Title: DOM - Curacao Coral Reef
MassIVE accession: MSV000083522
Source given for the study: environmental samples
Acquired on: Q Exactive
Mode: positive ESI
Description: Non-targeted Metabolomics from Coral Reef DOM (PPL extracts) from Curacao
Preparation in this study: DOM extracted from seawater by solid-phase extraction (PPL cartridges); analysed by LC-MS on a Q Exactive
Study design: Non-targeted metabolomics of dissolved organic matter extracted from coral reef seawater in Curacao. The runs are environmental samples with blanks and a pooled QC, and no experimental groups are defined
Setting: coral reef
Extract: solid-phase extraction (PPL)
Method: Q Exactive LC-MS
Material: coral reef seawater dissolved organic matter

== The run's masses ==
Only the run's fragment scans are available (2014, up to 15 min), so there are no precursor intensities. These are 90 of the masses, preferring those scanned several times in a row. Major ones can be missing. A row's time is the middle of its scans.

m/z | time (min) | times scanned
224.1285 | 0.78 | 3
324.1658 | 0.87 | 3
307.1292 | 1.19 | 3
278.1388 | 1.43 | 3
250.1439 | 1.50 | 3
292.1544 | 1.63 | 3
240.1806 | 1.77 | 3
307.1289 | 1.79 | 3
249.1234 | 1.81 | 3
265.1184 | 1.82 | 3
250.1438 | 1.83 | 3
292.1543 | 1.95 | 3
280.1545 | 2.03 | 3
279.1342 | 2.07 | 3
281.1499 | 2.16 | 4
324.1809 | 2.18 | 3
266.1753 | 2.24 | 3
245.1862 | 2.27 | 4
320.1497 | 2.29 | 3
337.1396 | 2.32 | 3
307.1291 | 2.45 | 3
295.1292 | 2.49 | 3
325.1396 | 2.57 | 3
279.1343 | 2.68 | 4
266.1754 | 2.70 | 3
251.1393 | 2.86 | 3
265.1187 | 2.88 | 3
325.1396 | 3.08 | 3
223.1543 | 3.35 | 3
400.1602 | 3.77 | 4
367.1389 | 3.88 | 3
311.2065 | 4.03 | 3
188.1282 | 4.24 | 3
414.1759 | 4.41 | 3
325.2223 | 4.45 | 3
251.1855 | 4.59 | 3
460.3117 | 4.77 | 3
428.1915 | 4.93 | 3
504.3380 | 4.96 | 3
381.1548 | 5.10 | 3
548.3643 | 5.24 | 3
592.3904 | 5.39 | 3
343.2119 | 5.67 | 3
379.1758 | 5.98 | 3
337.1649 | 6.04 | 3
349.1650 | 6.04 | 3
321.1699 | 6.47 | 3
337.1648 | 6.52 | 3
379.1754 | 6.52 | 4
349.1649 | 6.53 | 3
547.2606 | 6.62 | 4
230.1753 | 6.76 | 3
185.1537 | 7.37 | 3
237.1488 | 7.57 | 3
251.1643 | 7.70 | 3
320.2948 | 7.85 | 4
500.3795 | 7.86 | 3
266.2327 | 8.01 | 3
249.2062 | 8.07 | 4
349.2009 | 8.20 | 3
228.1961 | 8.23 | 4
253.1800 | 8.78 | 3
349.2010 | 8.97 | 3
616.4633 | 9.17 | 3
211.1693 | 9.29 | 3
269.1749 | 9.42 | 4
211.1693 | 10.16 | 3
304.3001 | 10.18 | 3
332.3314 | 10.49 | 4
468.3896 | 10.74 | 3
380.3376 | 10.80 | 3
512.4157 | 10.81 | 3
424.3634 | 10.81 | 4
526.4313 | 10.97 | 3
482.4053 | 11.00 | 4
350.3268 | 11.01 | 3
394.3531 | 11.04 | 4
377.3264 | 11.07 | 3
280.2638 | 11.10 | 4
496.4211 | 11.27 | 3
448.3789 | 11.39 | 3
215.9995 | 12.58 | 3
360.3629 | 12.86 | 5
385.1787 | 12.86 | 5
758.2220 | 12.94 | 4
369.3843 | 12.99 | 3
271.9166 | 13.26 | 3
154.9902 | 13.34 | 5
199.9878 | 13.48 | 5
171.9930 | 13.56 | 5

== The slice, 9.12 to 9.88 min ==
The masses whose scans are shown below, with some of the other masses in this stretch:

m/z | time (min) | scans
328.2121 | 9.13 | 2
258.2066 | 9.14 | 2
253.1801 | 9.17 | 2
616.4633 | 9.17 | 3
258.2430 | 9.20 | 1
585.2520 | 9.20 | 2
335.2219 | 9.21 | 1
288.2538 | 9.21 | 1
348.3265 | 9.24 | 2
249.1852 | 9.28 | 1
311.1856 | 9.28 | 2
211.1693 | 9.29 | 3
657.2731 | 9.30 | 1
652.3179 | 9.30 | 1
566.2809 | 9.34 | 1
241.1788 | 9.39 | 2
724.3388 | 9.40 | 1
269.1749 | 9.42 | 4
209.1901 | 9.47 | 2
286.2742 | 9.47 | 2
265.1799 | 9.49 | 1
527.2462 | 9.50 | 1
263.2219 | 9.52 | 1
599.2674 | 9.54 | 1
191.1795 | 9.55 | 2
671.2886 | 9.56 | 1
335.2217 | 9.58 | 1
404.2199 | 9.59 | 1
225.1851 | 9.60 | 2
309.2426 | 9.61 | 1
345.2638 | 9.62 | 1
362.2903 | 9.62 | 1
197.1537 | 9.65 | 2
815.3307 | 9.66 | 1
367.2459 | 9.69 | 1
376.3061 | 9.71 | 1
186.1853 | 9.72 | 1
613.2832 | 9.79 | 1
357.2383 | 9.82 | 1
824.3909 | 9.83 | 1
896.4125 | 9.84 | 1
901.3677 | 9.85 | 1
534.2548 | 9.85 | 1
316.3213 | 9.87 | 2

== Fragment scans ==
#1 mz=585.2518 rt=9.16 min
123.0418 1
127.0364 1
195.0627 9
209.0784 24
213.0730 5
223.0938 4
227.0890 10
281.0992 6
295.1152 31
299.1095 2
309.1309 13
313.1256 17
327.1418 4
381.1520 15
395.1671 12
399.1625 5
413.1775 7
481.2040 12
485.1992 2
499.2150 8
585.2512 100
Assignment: Ion C26H42NaO13+, likely [M+Na]+ of C26H42O13; structure open.
Annotated peaks: 585.2512 = C26H42NaO13+ precursor; 499.2150 = C22H36NaO11+; 485.1992 = C21H34NaO11+; 481.2040 = C22H34NaO10+; 413.1775 = C18H30NaO9+; 399.1625 = C17H28NaO9+; 395.1671 = C18H28NaO8+; 381.1520 = C17H26NaO8+; 327.1418 = C14H24NaO7+; 313.1256 = C13H22NaO7+; 309.1309 = C14H22NaO6+; 299.1095 = C12H20NaO7+; 295.1152 = C13H20NaO6+; 281.0992 = C12H18NaO6+; 227.0890 = C9H16NaO5+; 223.0938 = C10H16NaO4+; 213.0730 = C8H14NaO5+; 209.0784 = C9H14NaO4+; 195.0627 = C8H12NaO4+

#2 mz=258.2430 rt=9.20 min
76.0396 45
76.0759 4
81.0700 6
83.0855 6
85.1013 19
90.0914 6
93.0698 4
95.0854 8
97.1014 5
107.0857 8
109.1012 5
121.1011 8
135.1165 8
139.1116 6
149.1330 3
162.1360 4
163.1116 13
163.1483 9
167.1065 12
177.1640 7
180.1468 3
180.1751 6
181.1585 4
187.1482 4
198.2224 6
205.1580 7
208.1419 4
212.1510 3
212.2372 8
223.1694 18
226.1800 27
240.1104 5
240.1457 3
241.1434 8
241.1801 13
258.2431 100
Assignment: Ion formula C15H32NO2+; adduct and structure open.
Annotated peaks: 258.2431 = C15H32NO2+ precursor; 212.2372 = C14H30N+; 198.2224 = C13H28N+; 181.1585 = C12H21O+; 180.1751 = C12H22N+; 177.1640 = C13H21+; 163.1483 = C12H19+; 139.1116 = C9H15O+; 135.1165 = C10H15+; 121.1011 = C9H13+; 109.1012 = C8H13+; 107.0857 = C8H11+; 97.1014 = C7H13+; 95.0854 = C7H11+; 93.0698 = C7H9+; 90.0914 = C4H12NO+; 85.1013 = C6H13+; 83.0855 = C6H11+; 81.0700 = C6H9+; 76.0759 = C3H10NO+; 76.0396 = C2H6NO2+

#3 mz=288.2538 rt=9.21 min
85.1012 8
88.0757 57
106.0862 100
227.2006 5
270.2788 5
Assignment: Lauryl diethanolamide, CCCCCCCCCCCC(=O)N(CCO)CCO or a close isomer (C16H33NO3, [M+H]+). Class: Fatty Acyls.
Annotated peaks: 227.2006 = C14H27O2+; 106.0862 = C4H12NO2+; 88.0757 = C4H10NO+; 85.1012 = C6H13+
Ranked candidates for C16H33NO3 [M+H]+: Lauryl diethanolamide, CCCCCCCCCCCC(=O)N(CCO)CCO 16%; none of these 84%

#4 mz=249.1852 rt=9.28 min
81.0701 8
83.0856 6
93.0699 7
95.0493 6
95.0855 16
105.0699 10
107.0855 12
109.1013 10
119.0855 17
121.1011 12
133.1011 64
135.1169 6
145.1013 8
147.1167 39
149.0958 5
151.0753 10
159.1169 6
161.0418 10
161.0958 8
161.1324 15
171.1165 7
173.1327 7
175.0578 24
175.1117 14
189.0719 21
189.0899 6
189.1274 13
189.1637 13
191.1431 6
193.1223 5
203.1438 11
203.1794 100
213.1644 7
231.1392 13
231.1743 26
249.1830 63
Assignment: Losses from the precursor: H2O to 231.1743, CH2O2 to 203.1794, C2H6O to 203.1438, C2H4O2 to 189.1637. Tentative formulas, best first: C16H25O2+, score 0.95. Under C16H25O2+: fragments: 231.1743 C16H23O+, 213.1644 C16H21+, 203.1794 C15H23+, 203.1438 C14H19O+, 193.1223 C12H17O2+, 191.1431 C13H19O+, 189.1637 C14H21+, 189.1274 C13H17O+, 175.1117 C12H15O+, 173.1327 C13H17+, 171.1165 C13H15+, 161.1324 C12H17+, 161.0958 C11H13O+, 159.1169 C12H15+, 151.0753 C9H11O2+, 149.0958 C10H13O+, 147.1167 C11H15+, 145.1013 C11H13+, 135.1169 C10H15+, 133.1011 C10H13+, 121.1011 C9H13+, 119.0855 C9H11+, 109.1013 C8H13+, 107.0855 C8H11+, 105.0699 C8H9+, 95.0855 C7H11+, 95.0493 C6H7O+, 93.0699 C7H9+, 83.0856 C6H11+, 81.0701 C6H9+. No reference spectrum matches.

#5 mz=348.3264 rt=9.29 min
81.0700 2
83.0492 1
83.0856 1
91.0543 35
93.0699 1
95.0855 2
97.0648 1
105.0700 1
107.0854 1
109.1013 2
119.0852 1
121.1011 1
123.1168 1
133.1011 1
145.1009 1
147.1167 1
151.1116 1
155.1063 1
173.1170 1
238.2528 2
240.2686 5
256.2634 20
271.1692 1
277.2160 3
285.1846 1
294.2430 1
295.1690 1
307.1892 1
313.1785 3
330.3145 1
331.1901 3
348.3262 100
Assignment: Ion formula C23H42NO+; adduct and structure open. Class: Benzene and substituted derivatives.
Annotated peaks: 348.3262 = C23H42NO+ precursor; 256.2634 = C16H34NO+; 240.2686 = C16H34N+; 238.2528 = C16H32N+; 119.0852 = C9H11+; 109.1013 = C8H13+; 95.0855 = C7H11+; 91.0543 = C7H7+; 81.0700 = C6H9+

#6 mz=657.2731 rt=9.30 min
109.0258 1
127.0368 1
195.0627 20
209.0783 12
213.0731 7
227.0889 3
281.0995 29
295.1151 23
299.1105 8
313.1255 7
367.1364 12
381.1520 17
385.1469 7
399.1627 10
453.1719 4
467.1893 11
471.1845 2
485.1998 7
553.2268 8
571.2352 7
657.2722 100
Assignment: Ion C29H46NaO15+, likely [M+Na]+ of C29H46O15; structure open. Class: Carboxylic acids and derivatives.
Annotated peaks: 657.2722 = C29H46NaO15+ precursor; 571.2352 = C25H40NaO13+; 485.1998 = C21H34NaO11+; 471.1845 = C20H32NaO11+; 467.1893 = C21H32NaO10+; 453.1719 = C20H30NaO10+; 399.1627 = C17H28NaO9+; 385.1469 = C16H26NaO9+; 381.1520 = C17H26NaO8+; 367.1364 = C16H24NaO8+; 313.1255 = C13H22NaO7+; 299.1105 = C12H20NaO7+; 295.1151 = C13H20NaO6+; 281.0995 = C12H18NaO6+; 227.0889 = C9H16NaO5+; 213.0731 = C8H14NaO5+; 209.0783 = C9H14NaO4+; 195.0627 = C8H12NaO4+
Ranked candidates for C29H46O15 [M+Na]+: COC(=O)CC(C)OC(=O)CC(C)OC(=O)CC(C)OC(=O)CC(C)OC(=O)CC(C)OC(=O)CC(C)OC(=O)CC(C)O (in silico) 18%; none of these 82%

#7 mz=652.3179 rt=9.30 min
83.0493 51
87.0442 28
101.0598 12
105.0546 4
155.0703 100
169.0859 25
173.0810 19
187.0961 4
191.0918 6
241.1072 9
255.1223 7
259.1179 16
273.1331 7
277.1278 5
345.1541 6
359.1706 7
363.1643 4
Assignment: Comes out with scan 6, and the two masses fit one molecule, C29H46O15, as [M+Na]+ there and [M+NH4]+ here. That would make the ion C29H50NO15+.
Annotated peaks: 359.1706 = C17H27O8+; 345.1541 = C16H25O8+; 277.1278 = C12H21O7+; 273.1331 = C13H21O6+; 259.1179 = C12H19O6+; 255.1223 = C13H19O5+; 241.1072 = C12H17O5+; 191.0918 = C8H15O5+; 187.0961 = C9H15O4+; 173.0810 = C8H13O4+; 169.0859 = C9H13O3+; 155.0703 = C8H11O3+; 105.0546 = C4H9O3+; 101.0598 = C5H9O2+; 87.0442 = C4H7O2+; 83.0493 = C5H7O+

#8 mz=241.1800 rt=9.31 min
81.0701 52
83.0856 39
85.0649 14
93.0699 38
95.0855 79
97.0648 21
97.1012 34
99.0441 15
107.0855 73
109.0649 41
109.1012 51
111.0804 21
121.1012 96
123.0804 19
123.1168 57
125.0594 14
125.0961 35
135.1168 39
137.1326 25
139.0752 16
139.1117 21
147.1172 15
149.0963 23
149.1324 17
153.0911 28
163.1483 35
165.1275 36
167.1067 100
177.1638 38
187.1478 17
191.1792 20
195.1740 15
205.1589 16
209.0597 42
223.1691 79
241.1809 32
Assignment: Ion C14H25O3+, likely [M+H]+ of C14H24O3; structure open.
Annotated peaks: 241.1809 = C14H25O3+ precursor; 223.1691 = C14H23O2+; 205.1589 = C14H21O+; 195.1740 = C13H23O+; 187.1478 = C14H19+; 177.1638 = C13H21+; 167.1067 = C10H15O2+; 165.1275 = C11H17O+; 163.1483 = C12H19+; 153.0911 = C9H13O2+; 149.1324 = C11H17+; 147.1172 = C11H15+; 139.1117 = C9H15O+; 139.0752 = C8H11O2+; 137.1326 = C10H17+; 135.1168 = C10H15+; 125.0961 = C8H13O+; 125.0594 = C7H9O2+; 123.1168 = C9H15+; 123.0804 = C8H11O+; 121.1012 = C9H13+; 111.0804 = C7H11O+; 109.1012 = C8H13+; 109.0649 = C7H9O+; 107.0855 = C8H11+; 99.0441 = C5H7O2+; 97.1012 = C7H13+; 97.0648 = C6H9O+; 95.0855 = C7H11+; 93.0699 = C7H9+; 85.0649 = C5H9O+; 83.0856 = C6H11+; 81.0701 = C6H9+

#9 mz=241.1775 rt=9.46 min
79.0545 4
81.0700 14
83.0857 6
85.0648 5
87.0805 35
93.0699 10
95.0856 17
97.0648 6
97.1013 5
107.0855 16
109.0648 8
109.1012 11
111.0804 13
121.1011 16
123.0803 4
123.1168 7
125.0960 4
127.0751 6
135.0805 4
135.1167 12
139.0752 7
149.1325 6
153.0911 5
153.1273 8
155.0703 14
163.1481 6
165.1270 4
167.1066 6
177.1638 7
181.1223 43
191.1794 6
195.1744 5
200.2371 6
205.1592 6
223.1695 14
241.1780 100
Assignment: Ion C12H26NaO3+, likely [M+Na]+ of C12H26O3; structure open. This ion alone may not settle the call.
Annotated peaks: 241.1780 = C12H26NaO3+ precursor; 163.1481 = C12H19+; 153.1273 = C10H17O+; 149.1325 = C11H17+; 135.1167 = C10H15+; 125.0960 = C8H13O+; 123.1168 = C9H15+; 121.1011 = C9H13+; 111.0804 = C7H11O+; 109.1012 = C8H13+; 107.0855 = C8H11+; 97.1013 = C7H13+; 97.0648 = C6H9O+; 95.0856 = C7H11+; 93.0699 = C7H9+; 87.0805 = C5H11O+; 85.0648 = C5H9O+; 83.0857 = C6H11+; 81.0700 = C6H9+; 79.0545 = C6H7+

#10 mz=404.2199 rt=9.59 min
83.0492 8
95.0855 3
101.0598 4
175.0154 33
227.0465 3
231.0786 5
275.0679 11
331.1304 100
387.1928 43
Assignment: Reads as metal adduct ion.

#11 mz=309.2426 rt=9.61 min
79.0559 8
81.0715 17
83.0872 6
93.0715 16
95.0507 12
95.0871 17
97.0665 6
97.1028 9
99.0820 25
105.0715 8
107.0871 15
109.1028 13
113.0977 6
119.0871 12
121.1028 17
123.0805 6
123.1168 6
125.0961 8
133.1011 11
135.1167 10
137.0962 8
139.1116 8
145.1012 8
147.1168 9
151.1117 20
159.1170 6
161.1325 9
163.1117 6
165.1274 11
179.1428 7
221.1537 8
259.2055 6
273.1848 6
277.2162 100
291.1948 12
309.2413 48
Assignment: Ion formula C19H33O3+; adduct and structure open. A better scan would help confirm this.

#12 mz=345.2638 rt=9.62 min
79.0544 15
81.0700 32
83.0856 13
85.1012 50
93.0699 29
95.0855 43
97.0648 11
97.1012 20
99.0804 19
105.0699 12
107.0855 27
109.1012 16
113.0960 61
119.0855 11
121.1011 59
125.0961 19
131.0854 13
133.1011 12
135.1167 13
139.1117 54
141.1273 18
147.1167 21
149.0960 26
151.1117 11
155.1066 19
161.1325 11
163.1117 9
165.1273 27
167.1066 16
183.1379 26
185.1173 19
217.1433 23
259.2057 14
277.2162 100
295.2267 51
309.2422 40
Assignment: A weak lead: FA 18:1;O3 methyl ester, C19H36O5, [M+H]+.
Annotated peaks: 309.2422 = C19H33O3+; 295.2267 = C18H31O3+; 277.2162 = C18H29O2+; 259.2057 = C18H27O+; 217.1433 = C11H21O4+; 185.1173 = C10H17O3+; 183.1379 = C11H19O2+; 167.1066 = C10H15O2+; 165.1273 = C11H17O+; 163.1117 = C11H15O+; 161.1325 = C12H17+; 155.1066 = C9H15O2+; 151.1117 = C10H15O+; 149.0960 = C10H13O+; 147.1167 = C11H15+; 141.1273 = C9H17O+; 139.1117 = C9H15O+; 135.1167 = C10H15+; 133.1011 = C10H13+; 131.0854 = C10H11+; 125.0961 = C8H13O+; 121.1011 = C9H13+; 119.0855 = C9H11+; 113.0960 = C7H13O+; 109.1012 = C8H13+; 107.0855 = C8H11+; 105.0699 = C8H9+; 99.0804 = C6H11O+; 97.1012 = C7H13+; 97.0648 = C6H9O+; 95.0855 = C7H11+; 93.0699 = C7H9+; 85.1012 = C6H13+; 83.0856 = C6H11+; 81.0700 = C6H9+; 79.0544 = C6H7+

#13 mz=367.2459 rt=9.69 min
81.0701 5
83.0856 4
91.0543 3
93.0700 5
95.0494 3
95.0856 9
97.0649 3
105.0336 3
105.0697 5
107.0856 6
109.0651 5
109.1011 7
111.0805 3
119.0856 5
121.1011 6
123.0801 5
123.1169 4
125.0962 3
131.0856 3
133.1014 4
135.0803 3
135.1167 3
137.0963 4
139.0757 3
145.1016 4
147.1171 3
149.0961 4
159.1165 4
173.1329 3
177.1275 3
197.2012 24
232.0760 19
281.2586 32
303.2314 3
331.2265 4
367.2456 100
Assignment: Elutes with scan 12, and the two masses fit one molecule, C19H36O5, as [M+H]+ there and [M+Na]+ here. The ion is then C19H36NaO5+.
Annotated peaks: 367.2456 = C19H36NaO5+ precursor; 177.1275 = C12H17O+; 173.1329 = C13H17+; 159.1165 = C12H15+; 149.0961 = C10H13O+; 147.1171 = C11H15+; 145.1016 = C11H13+; 139.0757 = C8H11O2+; 137.0963 = C9H13O+; 135.1167 = C10H15+; 135.0803 = C9H11O+; 133.1014 = C10H13+; 131.0856 = C10H11+; 125.0962 = C8H13O+; 123.1169 = C9H15+; 123.0801 = C8H11O+; 121.1011 = C9H13+; 119.0856 = C9H11+; 111.0805 = C7H11O+; 109.1011 = C8H13+; 109.0651 = C7H9O+; 107.0856 = C8H11+; 105.0697 = C8H9+; 105.0336 = C7H5O+; 97.0649 = C6H9O+; 95.0856 = C7H11+; 95.0494 = C6H7O+; 93.0700 = C7H9+; 91.0543 = C7H7+; 83.0856 = C6H11+; 81.0701 = C6H9+

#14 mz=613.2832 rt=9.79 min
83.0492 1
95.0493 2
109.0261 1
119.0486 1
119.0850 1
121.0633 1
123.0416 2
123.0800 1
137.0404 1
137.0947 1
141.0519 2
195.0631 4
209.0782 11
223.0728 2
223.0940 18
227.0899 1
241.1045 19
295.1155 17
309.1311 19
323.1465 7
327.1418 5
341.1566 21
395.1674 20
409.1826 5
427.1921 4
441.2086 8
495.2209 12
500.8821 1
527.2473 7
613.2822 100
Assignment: Ion C28H46NaO13+, likely [M+Na]+ of C28H46O13; structure open. Class: Carboxylic acids and derivatives. This ion alone may not settle the call.
Annotated peaks: 613.2822 = C28H46NaO13+ precursor; 441.2086 = C20H34NaO9+; 409.1826 = C19H30NaO8+; 395.1674 = C18H28NaO8+; 341.1566 = C15H26NaO7+; 327.1418 = C14H24NaO7+; 323.1465 = C15H24NaO6+; 309.1311 = C14H22NaO6+; 295.1155 = C13H20NaO6+; 241.1045 = C10H18NaO5+; 227.0899 = C9H16NaO5+; 223.0940 = C10H16NaO4+; 209.0782 = C9H14NaO4+; 195.0631 = C8H12NaO4+; 141.0519 = C5H10NaO3+; 123.0800 = C8H11O+; 123.0416 = C5H8NaO2+; 121.0633 = C6H10NaO+; 119.0850 = C9H11+; 119.0486 = C8H7O+; 109.0261 = C4H6NaO2+; 95.0493 = C6H7O+; 83.0492 = C5H7O+

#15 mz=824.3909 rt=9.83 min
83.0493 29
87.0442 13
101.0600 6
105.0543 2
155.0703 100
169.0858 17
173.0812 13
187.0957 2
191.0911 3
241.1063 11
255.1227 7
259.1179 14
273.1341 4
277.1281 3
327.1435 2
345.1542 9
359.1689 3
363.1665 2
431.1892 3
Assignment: Ion C37H62NO19+, likely [M+NH4]+ of C37H58O19; structure open.
Annotated peaks: 345.1542 = C16H25O8+; 273.1341 = C13H21O6+; 259.1179 = C12H19O6+; 255.1227 = C13H19O5+; 241.1063 = C12H17O5+; 173.0812 = C8H13O4+; 169.0858 = C9H13O3+; 155.0703 = C8H11O3+; 101.0600 = C5H9O2+; 87.0442 = C4H7O2+; 83.0493 = C5H7O+
Ranked candidates for C37H58O19 [M+NH4]+: COC(=O)CC(C)OC(=O)CC(C)OC(=O)CC(C)OC(=O)CC(C)OC(=O)CC(C)OC(=O)CC(C)OC(=O)CC(C)OC(=O)CC(C)OC(=O)CC(C)O (in silico) 11%; none of these 89%

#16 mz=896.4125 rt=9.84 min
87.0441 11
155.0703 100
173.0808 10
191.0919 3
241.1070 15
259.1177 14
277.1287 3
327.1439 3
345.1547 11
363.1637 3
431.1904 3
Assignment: Likely CC(O)CC(=O)OC(C)CC(=O)OC(C)CC(=O)OC(C)CC(=O)OC(C)CC(=O)OC(C)CC(=O)OC(C)CC(=O)OC(C)CC(=O)OC(C)CC(=O)OC(C)CC(=O)O (C40H62O21, [M+NH4]+). Class: Carboxylic acids and derivatives.
Annotated peaks: 345.1547 = C16H25O8+; 259.1177 = C12H19O6+; 241.1070 = C12H17O5+; 173.0808 = C8H13O4+; 155.0703 = C8H11O3+; 87.0441 = C4H7O2+
Ranked candidates for C40H62O21 [M+NH4]+: CC(O)CC(=O)OC(C)CC(=O)OC(C)CC(=O)OC(C)CC(=O)OC(C)CC(=O)OC(C)CC(=O)OC(C)CC(=O)OC(C)CC(=O)OC(C)CC(=O)OC(C)CC(=O)O 72%; none of these 28%

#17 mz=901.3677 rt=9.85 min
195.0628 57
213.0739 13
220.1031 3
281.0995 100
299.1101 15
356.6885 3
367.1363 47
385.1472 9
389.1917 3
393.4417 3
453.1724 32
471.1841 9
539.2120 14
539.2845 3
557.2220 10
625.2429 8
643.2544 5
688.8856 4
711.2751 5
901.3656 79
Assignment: Appears at about the same time as scan 16, and the two masses fit one molecule, C40H62O21, as [M+NH4]+ there and [M+Na]+ here. Likely CC(O)CC(=O)OC(C)CC(=O)OC(C)CC(=O)OC(C)CC(=O)OC(C)CC(=O)OC(C)CC(=O)OC(C)CC(=O)OC(C)CC(=O)OC(C)CC(=O)OC(C)CC(=O)O (C40H62O21, [M+Na]+). Class: Carboxylic acids and derivatives.
Annotated peaks: 901.3656 = C40H62NaO21+ precursor; 539.2120 = C26H35O12+; 471.1841 = C20H32NaO11+; 453.1724 = C20H30NaO10+; 385.1472 = C16H26NaO9+; 367.1363 = C16H24NaO8+; 299.1101 = C12H20NaO7+; 281.0995 = C12H18NaO6+; 213.0739 = C8H14NaO5+; 195.0628 = C8H12NaO4+
Ranked candidates for C40H62O21 [M+Na]+: CC(O)CC(=O)OC(C)CC(=O)OC(C)CC(=O)OC(C)CC(=O)OC(C)CC(=O)OC(C)CC(=O)OC(C)CC(=O)OC(C)CC(=O)OC(C)CC(=O)OC(C)CC(=O)O 77%; none of these 23%

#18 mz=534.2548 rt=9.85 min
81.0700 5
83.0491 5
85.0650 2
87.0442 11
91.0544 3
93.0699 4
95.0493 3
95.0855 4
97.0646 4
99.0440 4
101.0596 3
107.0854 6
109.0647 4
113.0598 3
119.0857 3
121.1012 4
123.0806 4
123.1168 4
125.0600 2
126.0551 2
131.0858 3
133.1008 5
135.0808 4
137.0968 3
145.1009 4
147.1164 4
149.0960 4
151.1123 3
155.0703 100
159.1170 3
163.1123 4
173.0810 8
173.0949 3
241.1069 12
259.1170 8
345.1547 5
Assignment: [M+NH4]+ of C24H36O12; best candidate, uncertain: CC1CC(=O)OC(C)CC(=O)OC(C)CC(=O)OC(C)CC(=O)OC(C)CC(=O)OC(C)CC(=O)O1.
Annotated peaks: 345.1547 = C16H25O8+; 259.1170 = C12H19O6+; 241.1069 = C12H17O5+; 173.0810 = C8H13O4+; 155.0703 = C8H11O3+; 145.1009 = C11H13+; 133.1008 = C10H13+; 123.1168 = C9H15+; 109.0647 = C7H9O+; 107.0854 = C8H11+; 97.0646 = C6H9O+; 95.0855 = C7H11+; 93.0699 = C7H9+; 87.0442 = C4H7O2+; 83.0491 = C5H7O+; 81.0700 = C6H9+
Ranked candidates for C24H36O12 [M+NH4]+: CC1CC(=O)OC(C)CC(=O)OC(C)CC(=O)OC(C)CC(=O)OC(C)CC(=O)OC(C)CC(=O)O1 55%; CCC1OC(=O)C(CC)OC(=O)C(CC)OC(=O)C(CC)OC(=O)C(CC)OC(=O)C(CC)OC1=O 9%; none of these 36%

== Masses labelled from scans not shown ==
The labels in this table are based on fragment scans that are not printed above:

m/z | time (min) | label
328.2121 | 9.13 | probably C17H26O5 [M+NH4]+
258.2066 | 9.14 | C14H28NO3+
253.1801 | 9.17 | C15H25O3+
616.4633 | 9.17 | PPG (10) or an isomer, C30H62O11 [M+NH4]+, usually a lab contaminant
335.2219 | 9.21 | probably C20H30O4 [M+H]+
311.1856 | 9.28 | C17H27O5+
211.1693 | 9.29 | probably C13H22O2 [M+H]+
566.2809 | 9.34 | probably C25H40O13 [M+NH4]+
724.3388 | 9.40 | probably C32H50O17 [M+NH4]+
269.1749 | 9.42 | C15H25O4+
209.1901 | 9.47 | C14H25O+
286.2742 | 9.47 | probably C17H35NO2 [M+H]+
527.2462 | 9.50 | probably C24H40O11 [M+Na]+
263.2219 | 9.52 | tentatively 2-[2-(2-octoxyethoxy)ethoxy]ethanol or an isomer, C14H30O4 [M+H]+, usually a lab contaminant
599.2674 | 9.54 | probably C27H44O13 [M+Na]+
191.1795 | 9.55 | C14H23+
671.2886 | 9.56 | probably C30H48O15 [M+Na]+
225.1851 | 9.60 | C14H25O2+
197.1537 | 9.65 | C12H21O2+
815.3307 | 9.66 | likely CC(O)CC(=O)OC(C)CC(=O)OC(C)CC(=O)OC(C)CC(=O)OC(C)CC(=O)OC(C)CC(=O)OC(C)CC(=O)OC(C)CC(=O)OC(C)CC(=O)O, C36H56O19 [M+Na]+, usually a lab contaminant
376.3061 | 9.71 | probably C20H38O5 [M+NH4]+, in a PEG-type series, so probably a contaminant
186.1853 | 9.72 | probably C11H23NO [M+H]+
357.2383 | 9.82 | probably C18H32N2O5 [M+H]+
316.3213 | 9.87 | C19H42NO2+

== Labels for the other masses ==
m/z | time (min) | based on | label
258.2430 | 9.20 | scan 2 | C15H32NO2+
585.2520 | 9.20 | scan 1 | probably C26H42O13 [M+Na]+
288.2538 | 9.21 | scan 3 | Lauryl diethanolamide or an isomer, C16H33NO3 [M+H]+, usually a lab contaminant
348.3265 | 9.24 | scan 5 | C23H42NO+
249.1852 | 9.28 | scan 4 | unlabelled
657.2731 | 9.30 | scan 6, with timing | probably [M+Na]+ of the molecule that gives 652.3179 (C29H46O15)
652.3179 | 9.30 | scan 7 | probably C29H46O15 [M+NH4]+
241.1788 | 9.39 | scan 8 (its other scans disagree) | probably C14H24O3 [M+H]+
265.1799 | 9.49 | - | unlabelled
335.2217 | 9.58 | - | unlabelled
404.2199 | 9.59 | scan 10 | probably a metal adduct ion
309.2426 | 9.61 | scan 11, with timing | probably [M+H-2H2O]+ of the molecule that gives 345.2638 (tentatively FA 18:1;O3 methyl ester)
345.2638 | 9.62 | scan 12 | tentatively FA 18:1;O3 methyl ester, C19H36O5 [M+H]+
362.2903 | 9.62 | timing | probably [M+NH4]+ of the molecule that gives 345.2638 (tentatively FA 18:1;O3 methyl ester)
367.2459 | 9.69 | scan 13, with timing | probably [M+Na]+ of the molecule that gives 345.2638 (tentatively FA 18:1;O3 methyl ester)
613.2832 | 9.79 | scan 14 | probably C28H46O13 [M+Na]+
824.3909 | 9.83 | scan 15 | probably C37H58O19 [M+NH4]+
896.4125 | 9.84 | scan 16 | likely CC(O)CC(=O)OC(C)CC(=O)OC(C)CC(=O)OC(C)CC(=O)OC(C)CC(=O)OC(C)CC(=O)OC(C)CC(=O)OC(C)CC(=O)OC(C)CC(=O)OC(C)CC(=O)O, C40H62O21 [M+NH4]+
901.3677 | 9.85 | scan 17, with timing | probably [M+Na]+ of the molecule that gives 896.4125 (C40H62O21)
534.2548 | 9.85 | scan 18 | tentatively CC1CC(=O)OC(C)CC(=O)OC(C)CC(=O)OC(C)CC(=O)OC(C)CC(=O)OC(C)CC(=O)O1, C24H36O12 [M+NH4]+, usually a lab contaminant

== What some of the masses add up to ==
- At 9.30 min, 2 masses probably come from one molecule, C29H46O15: 652.3179 [M+NH4]+ and 657.2731 [M+Na]+.
- At 9.62 min, 4 masses probably come from one molecule, tentatively FA 18:1;O3 methyl ester (C19H36O5): 345.2638 [M+H]+, 367.2459 [M+Na]+, 362.2903 [M+NH4]+ and 309.2426 [M+H-2H2O]+.
- At 9.84 min, 2 masses probably come from one molecule, likely CC(O)CC(=O)OC(C)CC(=O)OC(C)CC(=O)OC(C)CC(=O)OC(C)CC(=O)OC(C)CC(=O)OC(C)CC(=O)OC(C)CC(=O)OC(C)CC(=O)OC(C)CC(=O)O (C40H62O21): 896.4125 [M+NH4]+ and 901.3677 [M+Na]+.